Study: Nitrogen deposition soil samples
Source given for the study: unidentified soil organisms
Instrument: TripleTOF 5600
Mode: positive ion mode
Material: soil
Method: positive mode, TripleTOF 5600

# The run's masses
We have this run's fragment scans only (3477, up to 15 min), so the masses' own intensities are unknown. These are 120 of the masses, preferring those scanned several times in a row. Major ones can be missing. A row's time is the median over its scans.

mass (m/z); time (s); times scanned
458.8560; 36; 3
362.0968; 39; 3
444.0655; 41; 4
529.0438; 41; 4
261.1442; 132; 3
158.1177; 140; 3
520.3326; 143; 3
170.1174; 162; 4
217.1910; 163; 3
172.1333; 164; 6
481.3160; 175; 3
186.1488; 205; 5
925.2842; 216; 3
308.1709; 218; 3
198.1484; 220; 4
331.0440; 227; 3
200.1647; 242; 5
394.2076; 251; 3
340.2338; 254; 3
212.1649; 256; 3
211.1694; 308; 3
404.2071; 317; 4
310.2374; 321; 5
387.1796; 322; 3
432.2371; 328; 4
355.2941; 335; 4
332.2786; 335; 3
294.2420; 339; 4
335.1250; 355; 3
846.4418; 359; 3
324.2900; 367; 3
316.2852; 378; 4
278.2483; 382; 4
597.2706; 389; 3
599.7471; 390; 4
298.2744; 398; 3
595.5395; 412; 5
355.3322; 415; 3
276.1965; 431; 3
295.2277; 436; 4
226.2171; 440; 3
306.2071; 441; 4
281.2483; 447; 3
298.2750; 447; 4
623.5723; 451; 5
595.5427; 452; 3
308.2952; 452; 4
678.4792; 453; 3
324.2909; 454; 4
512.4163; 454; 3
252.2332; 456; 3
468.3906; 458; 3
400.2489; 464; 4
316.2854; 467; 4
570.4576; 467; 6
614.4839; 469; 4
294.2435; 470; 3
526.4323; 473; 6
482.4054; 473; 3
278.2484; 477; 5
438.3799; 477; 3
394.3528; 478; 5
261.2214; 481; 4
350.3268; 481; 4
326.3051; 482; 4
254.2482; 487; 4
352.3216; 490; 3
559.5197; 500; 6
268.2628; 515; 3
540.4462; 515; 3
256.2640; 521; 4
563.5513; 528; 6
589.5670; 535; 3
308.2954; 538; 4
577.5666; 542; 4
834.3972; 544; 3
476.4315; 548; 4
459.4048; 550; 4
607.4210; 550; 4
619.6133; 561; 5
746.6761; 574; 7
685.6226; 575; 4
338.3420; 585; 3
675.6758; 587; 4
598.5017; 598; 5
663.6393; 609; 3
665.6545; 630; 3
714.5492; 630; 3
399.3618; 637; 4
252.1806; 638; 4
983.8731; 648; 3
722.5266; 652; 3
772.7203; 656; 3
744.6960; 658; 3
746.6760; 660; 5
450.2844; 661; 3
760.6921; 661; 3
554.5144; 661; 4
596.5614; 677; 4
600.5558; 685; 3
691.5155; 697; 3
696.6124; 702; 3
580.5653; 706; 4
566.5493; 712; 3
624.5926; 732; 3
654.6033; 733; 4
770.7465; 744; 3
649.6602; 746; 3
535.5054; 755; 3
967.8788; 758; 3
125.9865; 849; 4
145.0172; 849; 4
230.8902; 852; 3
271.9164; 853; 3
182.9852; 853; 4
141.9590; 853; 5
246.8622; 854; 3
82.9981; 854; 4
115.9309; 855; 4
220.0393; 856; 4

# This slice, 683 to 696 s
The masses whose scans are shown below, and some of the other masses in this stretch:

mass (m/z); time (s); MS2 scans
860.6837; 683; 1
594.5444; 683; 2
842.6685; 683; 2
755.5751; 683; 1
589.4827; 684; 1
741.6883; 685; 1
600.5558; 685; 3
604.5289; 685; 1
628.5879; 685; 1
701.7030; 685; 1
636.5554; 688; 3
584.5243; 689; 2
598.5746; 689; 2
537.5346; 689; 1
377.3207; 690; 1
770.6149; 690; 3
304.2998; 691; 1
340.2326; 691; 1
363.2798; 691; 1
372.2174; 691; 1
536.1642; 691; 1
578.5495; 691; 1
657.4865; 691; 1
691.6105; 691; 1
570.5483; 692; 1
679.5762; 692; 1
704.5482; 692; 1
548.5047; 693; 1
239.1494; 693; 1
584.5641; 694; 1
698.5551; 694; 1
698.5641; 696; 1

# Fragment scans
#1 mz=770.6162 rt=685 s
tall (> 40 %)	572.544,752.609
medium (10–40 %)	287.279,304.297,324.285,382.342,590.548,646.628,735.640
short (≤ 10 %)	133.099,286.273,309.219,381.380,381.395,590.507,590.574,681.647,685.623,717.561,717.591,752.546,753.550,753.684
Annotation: Likely formula C44H83NO9 ([M+H]+, ion C44H84NO9+). Estimated probability 0.90. Likely class: Sphingolipids.
Assigned peaks: m/z 752.609 C44H82NO8+ (H2O lost); m/z 717.591 C41H81O9+ (C3H3N lost); m/z 717.561 C44H77O7+ (2 H2O + NH3 lost); m/z 590.548 C38H72NO3+; m/z 572.544 C38H70NO2+; m/z 309.219 C22H29O+; m/z 304.297 C21H38N+; m/z 286.273 C17H36NO2+

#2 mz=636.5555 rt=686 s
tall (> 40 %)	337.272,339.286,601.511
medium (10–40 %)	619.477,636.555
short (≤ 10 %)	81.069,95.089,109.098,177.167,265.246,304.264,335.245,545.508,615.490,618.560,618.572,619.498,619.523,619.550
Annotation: Ion formula C39H74NO5+; adduct and structure open. This scan alone may not settle the call.

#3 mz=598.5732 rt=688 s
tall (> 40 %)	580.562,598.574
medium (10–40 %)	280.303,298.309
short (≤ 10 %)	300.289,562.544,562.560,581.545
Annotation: A weak lead: Cer 37:0;O3, C37H75NO4, [M+H]+. Estimated probability 0.59.
Assigned peaks: m/z 598.574 C37H76NO4+ precursor; m/z 580.562 C37H74NO3+ (H2O lost); m/z 300.289 C18H38NO2+; m/z 298.309 C19H40NO+; m/z 280.303 C19H38N+

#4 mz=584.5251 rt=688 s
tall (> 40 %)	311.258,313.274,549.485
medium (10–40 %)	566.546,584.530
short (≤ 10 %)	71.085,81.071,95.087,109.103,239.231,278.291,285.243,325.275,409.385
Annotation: The fragments point to diacylglycerol: DG 16:0_16:1, C35H66O5, [M+NH4]+.
Assigned peaks: m/z 584.530 C35H70NO5+ precursor; m/z 549.485 C35H65O4+ (H2O + NH3 lost); m/z 325.275 C20H37O3+; m/z 313.274 C19H37O3+; m/z 311.258 C19H35O3+; m/z 285.243 C17H33O3+; m/z 95.087 C7H11+

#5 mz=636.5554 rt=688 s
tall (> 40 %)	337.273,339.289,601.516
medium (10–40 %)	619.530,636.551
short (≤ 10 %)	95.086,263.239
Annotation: Fragments are those of a diacylglycerol. Mass fits DG 18:1_18:2, C39H70O5, as [M+NH4]+.
Assigned peaks: m/z 636.551 C39H74NO5+ precursor; m/z 619.530 C39H71O5+ (NH3 lost); m/z 601.516 C39H69O4+ (H2O + NH3 lost); m/z 339.289 C21H39O3+; m/z 337.273 C21H37O3+; m/z 263.239 C18H31O+; m/z 95.086 C7H11+

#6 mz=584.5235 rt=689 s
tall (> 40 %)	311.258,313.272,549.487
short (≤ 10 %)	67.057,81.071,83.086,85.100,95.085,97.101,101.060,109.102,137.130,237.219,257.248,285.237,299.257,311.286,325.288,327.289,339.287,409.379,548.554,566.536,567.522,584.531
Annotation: The fragments point to diacylglycerol: DG 16:0_16:1, C35H66O5, [M+NH4]+. Chain lengths come from the fragments; sn-positions and double-bond positions are open.
Assigned peaks: m/z 584.531 C35H70NO5+ precursor; m/z 549.487 C35H65O4+ (H2O + NH3 lost); m/z 339.287 C21H39O3+; m/z 327.289 C20H39O3+; m/z 313.272 C19H37O3+; m/z 311.258 C19H35O3+; m/z 299.257 C18H35O3+; m/z 257.248 C16H33O2+; m/z 95.085 C7H11+; m/z 83.086 C6H11+

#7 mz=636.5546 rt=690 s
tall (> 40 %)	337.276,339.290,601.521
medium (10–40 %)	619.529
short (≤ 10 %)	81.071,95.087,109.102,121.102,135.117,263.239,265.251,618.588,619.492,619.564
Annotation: [M+NH4]+ of DG 18:1_18:2, C39H70O5 (rule-based lipid annotation). Double-bond positions are not determined.
Assigned peaks: m/z 619.529 C39H71O5+ (NH3 lost); m/z 601.521 C39H69O4+ (H2O + NH3 lost); m/z 339.290 C21H39O3+; m/z 337.276 C21H37O3+; m/z 263.239 C18H31O+; m/z 95.087 C7H11+

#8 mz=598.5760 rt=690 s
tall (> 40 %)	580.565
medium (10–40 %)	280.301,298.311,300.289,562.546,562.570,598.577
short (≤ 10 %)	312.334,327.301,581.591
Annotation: A weak lead: Cer 37:0;O3, C37H75NO4, [M+H]+. Estimated probability 0.58.
Assigned peaks: m/z 598.577 C37H76NO4+ precursor; m/z 580.565 C37H74NO3+ (H2O lost); m/z 300.289 C18H38NO2+; m/z 298.311 C19H40NO+; m/z 280.301 C19H38N+

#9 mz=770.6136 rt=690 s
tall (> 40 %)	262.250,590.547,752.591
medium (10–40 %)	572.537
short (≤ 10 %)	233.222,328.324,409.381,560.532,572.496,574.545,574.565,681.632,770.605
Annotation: Ion formula C44H84NO9+; adduct and structure open. Much of the strong signal is not assigned to this ion.

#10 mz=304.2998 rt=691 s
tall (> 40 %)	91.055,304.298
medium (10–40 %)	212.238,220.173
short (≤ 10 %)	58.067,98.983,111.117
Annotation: Ion formula C21H38N+; adduct and structure open. Estimated probability 1.00. Likely class: Benzene and substituted derivatives. May be an in-source fragment.
Assigned peaks: m/z 304.298 C21H38N+ precursor; m/z 212.238 C14H30N+ (C7H8 lost); m/z 91.055 C7H7+

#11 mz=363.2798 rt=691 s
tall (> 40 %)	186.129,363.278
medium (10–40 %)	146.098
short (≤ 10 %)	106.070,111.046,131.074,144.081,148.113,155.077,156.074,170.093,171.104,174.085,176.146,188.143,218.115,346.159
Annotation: Tentatively Bis(2,6-diisopropylphenyl)carbodiimide, CC(C)c1cccc(C(C)C)c1N=C=Nc1c(C(C)C)cccc1C(C)C or a related isomer (C25H34N2, [M+H]+). Estimated probability 0.62.
Assigned peaks: m/z 363.278 C25H35N2+ precursor; m/z 186.129 C13H16N+; m/z 146.098 C10H12N+; m/z 144.081 C10H10N+
Possible structures for C25H34N2 [M+H]+ (probability): Bis(2,6-diisopropylphenyl)carbodiimide, CC(C)c1cccc(C(C)C)c1N=C=Nc1c(C(C)C)cccc1C(C)C, p=0.37; N,N'-bis[2,3-di(propan-2-yl)phenyl]methanediimine, CC(C)c1cccc(N=C=Nc2cccc(C(C)C)c2C(C)C)c1C(C)C, p=0.04; CC(C)c1ccc(N=C=Nc2c(C(C)C)cccc2C(C)C)c(C(C)C)c1, p=0.04; other, p=0.55

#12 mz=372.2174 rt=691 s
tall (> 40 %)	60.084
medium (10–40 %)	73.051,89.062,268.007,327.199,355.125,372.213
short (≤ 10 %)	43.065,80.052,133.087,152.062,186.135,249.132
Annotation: Tentative composition C22H30NO4+. This ion alone may not settle the call. Much of the strong signal is not assigned to this ion.

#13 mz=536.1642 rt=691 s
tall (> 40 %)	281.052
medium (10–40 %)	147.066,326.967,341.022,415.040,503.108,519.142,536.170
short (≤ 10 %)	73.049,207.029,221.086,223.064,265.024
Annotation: Reads as siloxane background ion. Estimated probability 0.95.

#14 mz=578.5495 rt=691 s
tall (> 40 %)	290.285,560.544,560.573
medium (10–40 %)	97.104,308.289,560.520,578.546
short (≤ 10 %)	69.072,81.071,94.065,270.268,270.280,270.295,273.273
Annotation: Probably Cer 37:2;O2, C37H71NO3, as [M+H]+. This scan alone may not settle the call. Estimated probability 0.77.
Assigned peaks: m/z 578.546 C37H72NO3+ precursor; m/z 560.544 C37H70NO2+ (H2O lost); m/z 290.285 C20H36N+; m/z 270.280 C17H36NO+; m/z 94.065 C6H8N+; m/z 81.071 C6H9+

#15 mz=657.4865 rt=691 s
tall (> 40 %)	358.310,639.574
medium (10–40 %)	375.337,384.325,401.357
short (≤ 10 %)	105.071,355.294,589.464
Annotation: Comes out with scan 5, and the two masses fit one molecule, C39H70O5, as [M+NH4]+ there and [M+K]+ here. That would make the ion C39H70KO5+.
Assigned peaks: m/z 589.464 C35H66KO4+ (C4H4O lost); m/z 401.357 C26H50K+; m/z 375.337 C24H48K+; m/z 105.071 C8H9+

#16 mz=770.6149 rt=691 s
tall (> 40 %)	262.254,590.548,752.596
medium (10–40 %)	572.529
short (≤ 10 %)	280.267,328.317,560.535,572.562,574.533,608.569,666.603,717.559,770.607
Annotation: Ion formula C44H84NO9+; adduct and structure open. Estimated probability 0.97. Likely class: Sphingolipids.
Assigned peaks: m/z 770.607 C44H84NO9+ precursor; m/z 590.548 C38H72NO3+; m/z 572.562 C35H74NO4+; m/z 572.529 C34H70NO5+; m/z 280.267 C18H34NO+; m/z 262.254 C18H32N+

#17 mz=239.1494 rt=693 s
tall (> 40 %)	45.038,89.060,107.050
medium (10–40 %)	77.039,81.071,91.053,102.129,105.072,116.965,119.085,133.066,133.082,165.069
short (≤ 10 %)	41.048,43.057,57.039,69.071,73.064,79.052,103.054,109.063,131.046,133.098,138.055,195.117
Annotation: Fragments with one fitting formula: 102.129 C6H16N+, 89.060 C4H9O2+, 81.071 C6H9+. Often a marker: 89.060 (polyethylene glycol unit); isomers are possible. No formula scored well. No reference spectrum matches.

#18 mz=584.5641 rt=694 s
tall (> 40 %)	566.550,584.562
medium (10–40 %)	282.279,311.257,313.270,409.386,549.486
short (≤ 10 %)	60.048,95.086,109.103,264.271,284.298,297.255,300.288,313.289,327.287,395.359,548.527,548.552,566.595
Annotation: Likely formula C36H73NO4 ([M+H]+, ion C36H74NO4+). Estimated probability 0.96. Likely class: Sphingolipids.
Assigned peaks: m/z 584.562 C36H74NO4+ precursor; m/z 566.550 C36H72NO3+ (H2O lost); m/z 327.287 C20H39O3+; m/z 311.257 C19H35O3+; m/z 300.288 C18H38NO2+; m/z 284.298 C18H38NO+; m/z 282.279 C18H36NO+; m/z 264.271 C18H34N+; m/z 95.086 C7H11+

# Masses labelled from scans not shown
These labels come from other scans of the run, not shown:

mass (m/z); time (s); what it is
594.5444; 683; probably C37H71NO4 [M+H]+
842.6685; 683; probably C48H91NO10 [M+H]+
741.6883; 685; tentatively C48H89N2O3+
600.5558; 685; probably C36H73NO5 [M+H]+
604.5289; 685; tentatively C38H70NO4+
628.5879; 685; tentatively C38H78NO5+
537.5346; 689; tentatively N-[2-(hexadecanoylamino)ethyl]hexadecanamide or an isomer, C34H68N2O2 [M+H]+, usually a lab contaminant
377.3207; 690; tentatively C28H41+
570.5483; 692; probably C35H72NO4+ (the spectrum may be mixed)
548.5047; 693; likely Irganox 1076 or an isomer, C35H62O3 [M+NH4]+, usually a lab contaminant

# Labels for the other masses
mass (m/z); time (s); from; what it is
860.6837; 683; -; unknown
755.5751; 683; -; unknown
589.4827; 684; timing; probably [M+Na]+ of the molecule that gives 584.5243 (DG 16:0_16:1)
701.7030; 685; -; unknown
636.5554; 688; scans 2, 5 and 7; DG 18:1_18:2, C39H70O5 [M+NH4]+
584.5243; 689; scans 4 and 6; DG 16:0_16:1, C35H66O5 [M+NH4]+
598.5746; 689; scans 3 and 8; tentatively Cer 37:0;O3, C37H75NO4 [M+H]+
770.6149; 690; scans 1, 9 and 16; probably C44H83NO9 [M+H]+
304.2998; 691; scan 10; C21H38N+
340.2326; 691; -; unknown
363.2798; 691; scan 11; tentatively Bis(2,6-diisopropylphenyl)carbodiimide or an isomer, C25H34N2 [M+H]+, usually a lab contaminant
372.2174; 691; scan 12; tentatively C22H30NO4+ (the spectrum may be mixed)
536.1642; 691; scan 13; probably a siloxane background ion
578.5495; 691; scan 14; likely Cer 37:2;O2, C37H71NO3 [M+H]+
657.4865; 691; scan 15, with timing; probably [M+K]+ of the molecule that gives 636.5554 (DG 18:1_18:2)
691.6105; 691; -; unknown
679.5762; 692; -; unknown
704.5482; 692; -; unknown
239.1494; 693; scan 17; unknown
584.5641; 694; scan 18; probably C36H73NO4 [M+H]+
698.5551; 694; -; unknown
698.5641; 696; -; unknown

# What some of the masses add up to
- At 688 s, 2 masses probably come from one molecule, DG 18:1_18:2 (C39H70O5): 636.5554 [M+NH4]+ and 657.4865 [M+K]+.
- At 689 s, 2 masses probably come from one molecule, DG 16:0_16:1 (C35H66O5): 584.5243 [M+NH4]+ and 589.4827 [M+Na]+.